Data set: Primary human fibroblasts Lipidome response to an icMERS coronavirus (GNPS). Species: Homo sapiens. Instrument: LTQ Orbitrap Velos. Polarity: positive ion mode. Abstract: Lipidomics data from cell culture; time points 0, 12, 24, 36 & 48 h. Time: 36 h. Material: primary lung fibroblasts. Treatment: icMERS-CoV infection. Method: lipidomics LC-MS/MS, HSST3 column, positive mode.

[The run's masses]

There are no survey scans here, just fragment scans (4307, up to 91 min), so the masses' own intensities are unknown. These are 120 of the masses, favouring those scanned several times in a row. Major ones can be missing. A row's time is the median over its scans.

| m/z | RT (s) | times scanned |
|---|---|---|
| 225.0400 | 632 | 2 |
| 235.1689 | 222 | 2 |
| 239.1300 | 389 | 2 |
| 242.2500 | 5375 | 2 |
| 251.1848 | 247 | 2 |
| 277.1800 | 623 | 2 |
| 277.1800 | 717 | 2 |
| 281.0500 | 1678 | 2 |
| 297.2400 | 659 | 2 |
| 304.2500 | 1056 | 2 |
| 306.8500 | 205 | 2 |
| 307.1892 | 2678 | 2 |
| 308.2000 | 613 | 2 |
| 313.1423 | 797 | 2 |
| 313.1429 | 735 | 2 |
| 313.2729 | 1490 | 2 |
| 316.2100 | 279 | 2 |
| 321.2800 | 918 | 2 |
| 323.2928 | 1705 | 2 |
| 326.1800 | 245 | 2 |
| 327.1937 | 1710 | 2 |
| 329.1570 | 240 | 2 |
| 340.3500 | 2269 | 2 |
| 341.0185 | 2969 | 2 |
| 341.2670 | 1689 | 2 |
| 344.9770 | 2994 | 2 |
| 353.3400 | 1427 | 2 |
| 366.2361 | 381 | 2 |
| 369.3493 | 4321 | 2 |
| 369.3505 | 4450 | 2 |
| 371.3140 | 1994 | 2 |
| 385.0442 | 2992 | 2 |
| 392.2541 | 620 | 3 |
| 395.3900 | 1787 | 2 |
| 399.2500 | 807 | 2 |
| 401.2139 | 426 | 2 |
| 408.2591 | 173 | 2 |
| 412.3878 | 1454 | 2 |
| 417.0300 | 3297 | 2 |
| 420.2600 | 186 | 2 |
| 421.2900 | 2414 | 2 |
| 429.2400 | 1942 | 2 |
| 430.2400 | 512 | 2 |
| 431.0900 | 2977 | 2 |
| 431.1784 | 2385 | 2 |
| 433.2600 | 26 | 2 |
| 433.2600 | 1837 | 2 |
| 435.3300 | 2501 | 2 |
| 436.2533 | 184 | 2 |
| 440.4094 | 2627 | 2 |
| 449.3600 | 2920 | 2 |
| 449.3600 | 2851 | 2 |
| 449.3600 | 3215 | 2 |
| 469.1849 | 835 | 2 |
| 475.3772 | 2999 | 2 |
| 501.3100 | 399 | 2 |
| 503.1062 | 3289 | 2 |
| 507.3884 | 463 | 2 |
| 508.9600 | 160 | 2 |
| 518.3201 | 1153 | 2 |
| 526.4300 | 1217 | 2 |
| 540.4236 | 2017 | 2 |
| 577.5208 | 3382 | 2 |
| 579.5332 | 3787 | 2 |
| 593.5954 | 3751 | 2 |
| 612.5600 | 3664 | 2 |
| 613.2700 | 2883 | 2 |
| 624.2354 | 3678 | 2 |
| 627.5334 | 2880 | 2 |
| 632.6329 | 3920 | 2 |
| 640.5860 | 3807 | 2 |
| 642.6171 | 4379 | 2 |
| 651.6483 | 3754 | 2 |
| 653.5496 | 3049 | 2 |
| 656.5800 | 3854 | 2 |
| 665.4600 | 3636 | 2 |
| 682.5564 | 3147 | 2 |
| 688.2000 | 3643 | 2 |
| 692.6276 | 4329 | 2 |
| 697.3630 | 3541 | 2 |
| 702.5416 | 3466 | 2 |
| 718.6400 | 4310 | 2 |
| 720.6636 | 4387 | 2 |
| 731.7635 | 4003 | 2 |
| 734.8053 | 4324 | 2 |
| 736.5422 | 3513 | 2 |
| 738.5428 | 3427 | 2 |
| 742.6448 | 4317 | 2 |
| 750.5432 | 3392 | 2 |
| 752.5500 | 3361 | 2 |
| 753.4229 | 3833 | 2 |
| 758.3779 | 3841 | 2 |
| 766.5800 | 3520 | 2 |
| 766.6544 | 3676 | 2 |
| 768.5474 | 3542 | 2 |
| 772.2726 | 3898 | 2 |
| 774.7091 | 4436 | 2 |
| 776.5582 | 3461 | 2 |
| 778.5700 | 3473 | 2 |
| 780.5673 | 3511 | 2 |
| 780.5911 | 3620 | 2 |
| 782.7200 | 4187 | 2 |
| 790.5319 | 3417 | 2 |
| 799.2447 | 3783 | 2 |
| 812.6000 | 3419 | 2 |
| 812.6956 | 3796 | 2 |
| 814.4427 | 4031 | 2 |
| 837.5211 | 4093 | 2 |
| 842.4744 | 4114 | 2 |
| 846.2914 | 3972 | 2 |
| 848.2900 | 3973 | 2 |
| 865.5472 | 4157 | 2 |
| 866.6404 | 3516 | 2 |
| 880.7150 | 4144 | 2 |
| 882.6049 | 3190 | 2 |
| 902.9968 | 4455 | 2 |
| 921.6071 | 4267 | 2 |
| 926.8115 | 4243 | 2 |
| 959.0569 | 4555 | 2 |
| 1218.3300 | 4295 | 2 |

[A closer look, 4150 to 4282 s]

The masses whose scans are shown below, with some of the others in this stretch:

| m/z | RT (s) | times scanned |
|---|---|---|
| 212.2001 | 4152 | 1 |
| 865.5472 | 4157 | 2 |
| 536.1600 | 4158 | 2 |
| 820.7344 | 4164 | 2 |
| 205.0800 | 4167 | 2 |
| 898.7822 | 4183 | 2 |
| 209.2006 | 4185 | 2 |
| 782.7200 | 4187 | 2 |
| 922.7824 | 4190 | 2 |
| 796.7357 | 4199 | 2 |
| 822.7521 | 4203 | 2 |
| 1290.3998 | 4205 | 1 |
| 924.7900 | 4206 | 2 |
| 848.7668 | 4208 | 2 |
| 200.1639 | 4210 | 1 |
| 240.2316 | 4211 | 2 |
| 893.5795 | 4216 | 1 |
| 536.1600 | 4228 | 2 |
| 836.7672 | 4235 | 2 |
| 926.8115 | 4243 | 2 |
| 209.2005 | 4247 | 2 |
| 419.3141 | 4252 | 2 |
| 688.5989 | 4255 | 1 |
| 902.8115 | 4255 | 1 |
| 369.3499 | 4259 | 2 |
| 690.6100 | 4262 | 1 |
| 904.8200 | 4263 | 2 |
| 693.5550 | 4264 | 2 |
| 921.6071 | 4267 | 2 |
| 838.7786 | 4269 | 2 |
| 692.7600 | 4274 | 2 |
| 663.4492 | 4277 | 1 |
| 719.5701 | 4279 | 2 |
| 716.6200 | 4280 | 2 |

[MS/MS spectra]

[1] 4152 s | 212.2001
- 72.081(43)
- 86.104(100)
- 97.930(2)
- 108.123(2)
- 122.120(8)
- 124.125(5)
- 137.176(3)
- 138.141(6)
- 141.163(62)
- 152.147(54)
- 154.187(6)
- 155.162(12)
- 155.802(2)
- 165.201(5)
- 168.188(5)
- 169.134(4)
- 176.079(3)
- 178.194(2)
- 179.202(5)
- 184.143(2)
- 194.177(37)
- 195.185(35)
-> Ion formula probably C13H26NO+. Some main peaks are unassigned, so the spectrum may be mixed.

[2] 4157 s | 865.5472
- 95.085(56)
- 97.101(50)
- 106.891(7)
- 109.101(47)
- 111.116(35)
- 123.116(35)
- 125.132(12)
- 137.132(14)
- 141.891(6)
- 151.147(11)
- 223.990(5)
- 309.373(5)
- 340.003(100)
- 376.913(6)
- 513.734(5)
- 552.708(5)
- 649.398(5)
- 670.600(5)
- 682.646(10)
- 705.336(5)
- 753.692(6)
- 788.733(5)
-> Low-mass fragments fit 137.132 C10H17+, 125.132 C9H17+, 123.116 C9H15+, 111.116 C8H15+, 109.101 C8H13+, 97.101 C7H13+, 95.085 C7H11+.

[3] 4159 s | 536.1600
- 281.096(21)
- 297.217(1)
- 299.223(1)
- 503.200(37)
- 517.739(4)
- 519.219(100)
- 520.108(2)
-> Reads as siloxane background ion. A better scan would help confirm this.

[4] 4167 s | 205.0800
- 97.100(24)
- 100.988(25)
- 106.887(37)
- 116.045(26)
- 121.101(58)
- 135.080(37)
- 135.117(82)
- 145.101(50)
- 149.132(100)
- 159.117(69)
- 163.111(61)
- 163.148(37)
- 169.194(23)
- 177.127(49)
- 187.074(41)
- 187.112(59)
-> Low-mass fragments fit 145.101 C11H13+, 97.100 C7H13+.

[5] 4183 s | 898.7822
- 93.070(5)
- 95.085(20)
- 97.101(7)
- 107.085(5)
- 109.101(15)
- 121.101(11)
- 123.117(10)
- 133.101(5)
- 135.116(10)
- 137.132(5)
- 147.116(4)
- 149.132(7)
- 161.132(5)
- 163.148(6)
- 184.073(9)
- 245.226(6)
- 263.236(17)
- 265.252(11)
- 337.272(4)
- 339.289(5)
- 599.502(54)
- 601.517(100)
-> Lipid: TG 54:5 (C57H100O6, [M+NH4]+).
Peak formulas, by exact mass: 601.517: C39H69O4+; 599.502: C39H67O4+; 339.289: C21H39O3+; 337.272: C21H37O3+; 265.252: C18H33O+; 263.236: C18H31O+; 245.226: C18H29+; 163.148: C12H19+; 161.132: C12H17+; 149.132: C11H17+; 137.132: C10H17+; 135.116: C10H15+; 133.101: C10H13+; 123.117: C9H15+; 121.101: C9H13+; 109.101: C8H13+; 107.085: C8H11+; 97.101: C7H13+; 95.085: C7H11+; 93.070: C7H9+

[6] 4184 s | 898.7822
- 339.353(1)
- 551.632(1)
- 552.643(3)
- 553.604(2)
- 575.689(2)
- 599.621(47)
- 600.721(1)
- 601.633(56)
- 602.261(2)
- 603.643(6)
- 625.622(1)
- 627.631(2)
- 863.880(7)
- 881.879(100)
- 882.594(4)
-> Ion formula probably C57H104NO6+. A better scan would help confirm this.

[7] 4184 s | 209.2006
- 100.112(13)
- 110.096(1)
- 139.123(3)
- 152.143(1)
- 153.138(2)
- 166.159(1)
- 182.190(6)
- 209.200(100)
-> Likely formula C13H24N2 ([M+H]+, ion C13H25N2+).
Peak formulas, by exact mass: 209.200: C13H25N2+ (precursor); 182.190: C12H24N+ (loss of HCN); 166.159: C11H20N+ (loss of C2H5N); 153.138: C9H17N2+ (loss of C4H8); 152.143: C10H18N+ (loss of C3H7N); 139.123: C8H15N2+ (loss of C5H10); 100.112: C6H14N+

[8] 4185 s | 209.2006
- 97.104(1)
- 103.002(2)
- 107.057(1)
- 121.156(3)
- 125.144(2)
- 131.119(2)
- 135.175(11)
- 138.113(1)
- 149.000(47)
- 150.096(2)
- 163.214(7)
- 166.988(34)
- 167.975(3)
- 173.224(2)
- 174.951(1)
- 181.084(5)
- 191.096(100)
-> The ion is C13H25N2+. A better scan would help confirm this. Some main peaks are unassigned, so the spectrum may be mixed.

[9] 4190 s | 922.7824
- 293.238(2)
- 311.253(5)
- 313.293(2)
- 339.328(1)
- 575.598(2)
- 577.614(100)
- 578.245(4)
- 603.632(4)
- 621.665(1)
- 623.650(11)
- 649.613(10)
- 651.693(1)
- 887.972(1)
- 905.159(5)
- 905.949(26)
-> Ion formula probably C59H104NO6+.
Peak formulas, by exact mass: 649.613: C42H81O4+; 623.650: C45H83+

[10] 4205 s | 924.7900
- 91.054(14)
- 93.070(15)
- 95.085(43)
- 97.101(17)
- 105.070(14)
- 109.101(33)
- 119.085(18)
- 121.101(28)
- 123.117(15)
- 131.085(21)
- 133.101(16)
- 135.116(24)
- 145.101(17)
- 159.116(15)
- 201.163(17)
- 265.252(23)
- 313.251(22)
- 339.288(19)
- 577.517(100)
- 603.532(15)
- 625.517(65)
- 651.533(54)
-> Likely formula C59H102O6 ([M+NH4]+, ion C59H106NO6+).
Peak formulas, by exact mass: 651.533: C43H71O4+; 625.517: C41H69O4+; 603.532: C39H71O4+; 577.517: C37H69O4+; 339.288: C21H39O3+; 313.251: C22H33O+; 265.252: C18H33O+; 201.163: C15H21+; 159.116: C12H15+; 145.101: C11H13+; 135.116: C10H15+; 133.101: C10H13+; 131.085: C10H11+; 123.117: C9H15+; 121.101: C9H13+; 119.085: C9H11+; 109.101: C8H13+; 105.070: C8H9+; 97.101: C7H13+; 95.085: C7H11+; 93.070: C7H9+; 91.054: C7H7+

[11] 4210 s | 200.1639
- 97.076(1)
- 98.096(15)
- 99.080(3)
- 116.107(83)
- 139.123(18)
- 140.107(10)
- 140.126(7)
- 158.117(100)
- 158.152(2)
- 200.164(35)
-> Likely formula C11H21NO2 ([M+H]+, ion C11H22NO2+).
Peak formulas, by exact mass: 200.164: C11H22NO2+ (precursor); 158.117: C8H16NO2+ (loss of C3H6); 140.107: C8H14NO+ (loss of C3H8O); 116.107: C6H14NO+ (loss of C5H8O); 98.096: C6H12N+

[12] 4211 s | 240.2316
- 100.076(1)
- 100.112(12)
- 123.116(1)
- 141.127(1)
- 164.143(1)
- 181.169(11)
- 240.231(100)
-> Ion formula probably C15H30NO+.
Peak formulas, by exact mass: 240.231: C15H30NO+ (precursor); 141.127: C9H17O+ (loss of C6H13N); 123.116: C9H15+; 100.112: C6H14N+; 100.076: C5H10NO+

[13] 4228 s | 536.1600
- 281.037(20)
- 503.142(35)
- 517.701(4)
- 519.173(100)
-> Reads as siloxane background ion. A better scan would help confirm this.

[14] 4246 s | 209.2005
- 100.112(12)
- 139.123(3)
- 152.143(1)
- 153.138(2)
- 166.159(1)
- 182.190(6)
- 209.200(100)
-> Likely formula C13H24N2 ([M+H]+, ion C13H25N2+).
Peak formulas, by exact mass: 209.200: C13H25N2+ (precursor); 182.190: C12H24N+ (loss of HCN); 166.159: C11H20N+ (loss of C2H5N); 153.138: C9H17N2+ (loss of C4H8); 152.143: C10H18N+ (loss of C3H7N); 139.123: C8H15N2+ (loss of C5H10); 100.112: C6H14N+

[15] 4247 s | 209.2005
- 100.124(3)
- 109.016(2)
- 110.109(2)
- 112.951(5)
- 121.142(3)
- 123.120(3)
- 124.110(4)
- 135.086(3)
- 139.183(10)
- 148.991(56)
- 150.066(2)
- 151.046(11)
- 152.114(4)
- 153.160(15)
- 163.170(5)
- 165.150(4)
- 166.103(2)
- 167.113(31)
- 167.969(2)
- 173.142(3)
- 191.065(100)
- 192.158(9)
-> The ion is C13H25N2+. A better scan would help confirm this. Some main peaks are unassigned, so the spectrum may be mixed.

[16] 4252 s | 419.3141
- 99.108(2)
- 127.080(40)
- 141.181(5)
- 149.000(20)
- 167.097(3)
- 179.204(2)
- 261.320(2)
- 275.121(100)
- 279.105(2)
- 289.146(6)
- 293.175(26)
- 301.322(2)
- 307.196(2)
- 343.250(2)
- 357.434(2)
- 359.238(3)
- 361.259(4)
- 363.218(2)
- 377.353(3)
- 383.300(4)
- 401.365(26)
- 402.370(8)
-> The ion is C26H43O4+. A better scan would help confirm this. Some main peaks are unassigned, so the spectrum may be mixed.

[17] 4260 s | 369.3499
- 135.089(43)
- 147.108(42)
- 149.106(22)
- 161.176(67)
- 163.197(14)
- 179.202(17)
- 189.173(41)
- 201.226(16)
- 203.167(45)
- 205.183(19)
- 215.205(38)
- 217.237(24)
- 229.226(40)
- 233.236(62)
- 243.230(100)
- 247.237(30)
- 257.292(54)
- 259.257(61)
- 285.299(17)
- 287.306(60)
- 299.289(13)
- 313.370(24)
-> The ion is C27H45+. A better scan would help confirm this. Some main peaks are unassigned, so the spectrum may be mixed.

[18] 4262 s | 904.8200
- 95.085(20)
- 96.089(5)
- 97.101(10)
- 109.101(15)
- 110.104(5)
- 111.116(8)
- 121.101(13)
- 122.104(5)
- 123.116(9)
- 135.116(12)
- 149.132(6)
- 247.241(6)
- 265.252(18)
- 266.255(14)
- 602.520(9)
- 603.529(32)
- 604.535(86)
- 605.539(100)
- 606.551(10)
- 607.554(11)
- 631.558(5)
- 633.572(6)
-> Low-mass fragments fit 135.116 C10H15+, 123.116 C9H15+, 121.101 C9H13+, 111.116 C8H15+, 109.101 C8H13+, 97.101 C7H13+, 95.085 C7H11+.

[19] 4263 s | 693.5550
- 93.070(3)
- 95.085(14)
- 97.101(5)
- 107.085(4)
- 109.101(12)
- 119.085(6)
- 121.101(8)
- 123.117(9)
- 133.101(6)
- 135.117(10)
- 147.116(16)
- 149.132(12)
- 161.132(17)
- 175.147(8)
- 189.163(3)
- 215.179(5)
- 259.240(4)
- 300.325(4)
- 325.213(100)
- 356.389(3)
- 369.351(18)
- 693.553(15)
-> Probably CE 20:5, C47H74O2, as [M+Na]+.
Peak formulas, by exact mass: 693.553: C47H74NaO2+ (precursor); 215.179: C16H23+; 175.147: C13H19+; 161.132: C12H17+; 149.132: C11H17+; 147.116: C11H15+; 135.117: C10H15+; 133.101: C10H13+; 123.117: C9H15+; 121.101: C9H13+; 119.085: C9H11+; 109.101: C8H13+; 97.101: C7H13+; 95.085: C7H11+

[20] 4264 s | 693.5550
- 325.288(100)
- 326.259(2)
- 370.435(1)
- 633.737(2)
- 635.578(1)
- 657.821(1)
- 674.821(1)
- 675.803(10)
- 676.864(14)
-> Probably CE 20:5, C47H74O2, as [M+Na]+. A better scan would help confirm this.

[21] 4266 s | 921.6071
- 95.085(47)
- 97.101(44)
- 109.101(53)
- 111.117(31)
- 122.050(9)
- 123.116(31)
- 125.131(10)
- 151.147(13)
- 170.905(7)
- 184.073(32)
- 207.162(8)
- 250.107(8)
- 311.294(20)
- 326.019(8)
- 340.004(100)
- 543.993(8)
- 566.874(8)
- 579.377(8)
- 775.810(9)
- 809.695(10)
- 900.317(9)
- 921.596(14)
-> Low-mass fragments fit 125.131 C9H17+, 123.116 C9H15+, 111.117 C8H15+, 109.101 C8H13+, 97.101 C7H13+, 95.085 C7H11+.

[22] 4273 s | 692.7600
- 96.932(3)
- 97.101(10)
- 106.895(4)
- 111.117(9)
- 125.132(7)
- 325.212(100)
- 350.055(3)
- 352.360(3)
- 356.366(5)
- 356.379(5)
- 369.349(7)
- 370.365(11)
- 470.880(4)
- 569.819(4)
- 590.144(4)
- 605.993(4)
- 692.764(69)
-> Low-mass fragments fit 125.132 C9H17+, 111.117 C8H15+, 97.101 C7H13+.

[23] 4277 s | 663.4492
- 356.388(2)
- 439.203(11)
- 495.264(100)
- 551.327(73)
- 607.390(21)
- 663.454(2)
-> Likely Tris(2,4-di-tert-butylphenyl)phosphate, CC(C)(C)c1ccc(OP(=O)(Oc2ccc(C(C)(C)C)cc2C(C)(C)C)Oc2ccc(C(C)(C)C)cc2C(C)(C)C)c(C(C)(C)C)c1 or a close isomer (C42H63O4P, [M+H]+). Class: Organic phosphoric acids and derivatives.
Candidates for C42H63O4P [M+H]+, with the chance of each: Tris(2,4-di-tert-butylphenyl)phosphate, CC(C)(C)c1ccc(OP(=O)(Oc2ccc(C(C)(C)C)cc2C(C)(C)C)Oc2ccc(C(C)(C)C)cc2C(C)(C)C)c(C(C)(C)C)c1 (0.40); tris(3,5-ditert-butylphenyl) phosphate, CC(C)(C)c1cc(OP(=O)(Oc2cc(C(C)(C)C)cc(C(C)(C)C)c2)Oc2cc(C(C)(C)C)cc(C(C)(C)C)c2)cc(C(C)(C)C)c1 (0.04); something else (0.56)
Peak formulas, by exact mass: 663.454: C42H64O4P+ (precursor); 607.390: C38H56O4P+ (loss of C4H8); 551.327: C34H48O4P+; 495.264: C30H40O4P+; 439.203: C26H32O4P+

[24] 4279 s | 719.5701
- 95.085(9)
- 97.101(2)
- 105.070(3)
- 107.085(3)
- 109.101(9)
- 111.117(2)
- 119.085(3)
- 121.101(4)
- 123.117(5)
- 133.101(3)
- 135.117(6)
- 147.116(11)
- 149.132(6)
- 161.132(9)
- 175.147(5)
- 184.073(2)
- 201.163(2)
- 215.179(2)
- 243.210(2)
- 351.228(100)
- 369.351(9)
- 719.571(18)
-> Probably CE 22:6, C49H76O2, as [M+Na]+.
Peak formulas, by exact mass: 719.571: C49H76NaO2+ (precursor); 175.147: C13H19+; 161.132: C12H17+; 149.132: C11H17+; 147.116: C11H15+; 135.117: C10H15+; 123.117: C9H15+; 109.101: C8H13+; 95.085: C7H11+

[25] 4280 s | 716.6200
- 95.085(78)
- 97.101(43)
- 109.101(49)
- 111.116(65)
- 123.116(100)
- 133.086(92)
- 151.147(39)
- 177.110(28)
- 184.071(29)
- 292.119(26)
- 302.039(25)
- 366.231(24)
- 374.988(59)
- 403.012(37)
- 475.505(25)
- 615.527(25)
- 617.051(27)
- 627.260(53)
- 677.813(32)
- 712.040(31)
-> Low-mass fragments fit 123.116 C9H15+, 111.116 C8H15+, 109.101 C8H13+, 97.101 C7H13+, 95.085 C7H11+. Tentative formulas, best first: C45H82NO5+, score 0.25.

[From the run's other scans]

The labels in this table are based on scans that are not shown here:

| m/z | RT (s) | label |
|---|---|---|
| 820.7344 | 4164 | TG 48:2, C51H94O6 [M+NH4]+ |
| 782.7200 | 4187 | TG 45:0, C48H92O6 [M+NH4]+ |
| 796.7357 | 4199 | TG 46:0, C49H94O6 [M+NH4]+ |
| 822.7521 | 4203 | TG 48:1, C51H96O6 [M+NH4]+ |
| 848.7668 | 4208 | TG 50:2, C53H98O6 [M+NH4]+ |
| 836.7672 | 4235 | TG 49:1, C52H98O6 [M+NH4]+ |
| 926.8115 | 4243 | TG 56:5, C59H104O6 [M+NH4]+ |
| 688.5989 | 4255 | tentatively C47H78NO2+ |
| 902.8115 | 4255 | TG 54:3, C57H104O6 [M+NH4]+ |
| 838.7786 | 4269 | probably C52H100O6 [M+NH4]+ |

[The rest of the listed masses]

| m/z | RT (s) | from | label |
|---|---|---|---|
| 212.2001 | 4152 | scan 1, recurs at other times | tentatively C13H26NO+ (the spectrum may be mixed) (perhaps background, or a peak's tail) |
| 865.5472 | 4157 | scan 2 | unknown |
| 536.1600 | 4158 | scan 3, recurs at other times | probably a siloxane background ion (perhaps background, or a peak's tail) |
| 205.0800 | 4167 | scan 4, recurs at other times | unknown (perhaps background, or a peak's tail) |
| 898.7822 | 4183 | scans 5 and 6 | TG 54:5, C57H100O6 [M+NH4]+ |
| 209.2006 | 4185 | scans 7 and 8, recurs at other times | probably C13H24N2 [M+H]+ (perhaps background, or a peak's tail) |
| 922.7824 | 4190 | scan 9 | tentatively C59H104NO6+ |
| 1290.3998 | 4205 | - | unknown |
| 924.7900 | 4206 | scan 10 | probably C59H102O6 [M+NH4]+ |
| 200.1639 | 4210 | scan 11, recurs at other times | probably C11H21NO2 [M+H]+ (perhaps background, or a peak's tail) |
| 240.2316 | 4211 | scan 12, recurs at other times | tentatively C15H30NO+ (perhaps background, or a peak's tail) |
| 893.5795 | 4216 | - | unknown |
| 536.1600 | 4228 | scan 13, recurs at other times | probably a siloxane background ion (perhaps background, or a peak's tail) |
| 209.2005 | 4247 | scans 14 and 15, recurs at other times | probably C13H24N2 [M+H]+ (perhaps background, or a peak's tail) |
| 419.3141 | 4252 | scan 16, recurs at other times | probably C26H43O4+ (the spectrum may be mixed) (perhaps background, or a peak's tail) |
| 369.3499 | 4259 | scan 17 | probably C27H45+ (the spectrum may be mixed) |
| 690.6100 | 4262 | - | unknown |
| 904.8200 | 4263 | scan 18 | unknown |
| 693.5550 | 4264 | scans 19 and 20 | likely CE 20:5, C47H74O2 [M+Na]+ |
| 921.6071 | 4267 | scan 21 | unknown |
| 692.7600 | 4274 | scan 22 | unknown |
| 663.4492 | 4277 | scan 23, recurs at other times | likely Tris(2,4-di-tert-butylphenyl)phosphate or an isomer, C42H63O4P [M+H]+, usually a lab contaminant (perhaps background, or a peak's tail) |
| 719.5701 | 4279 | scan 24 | likely CE 22:6, C49H76O2 [M+Na]+ |
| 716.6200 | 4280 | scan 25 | unknown |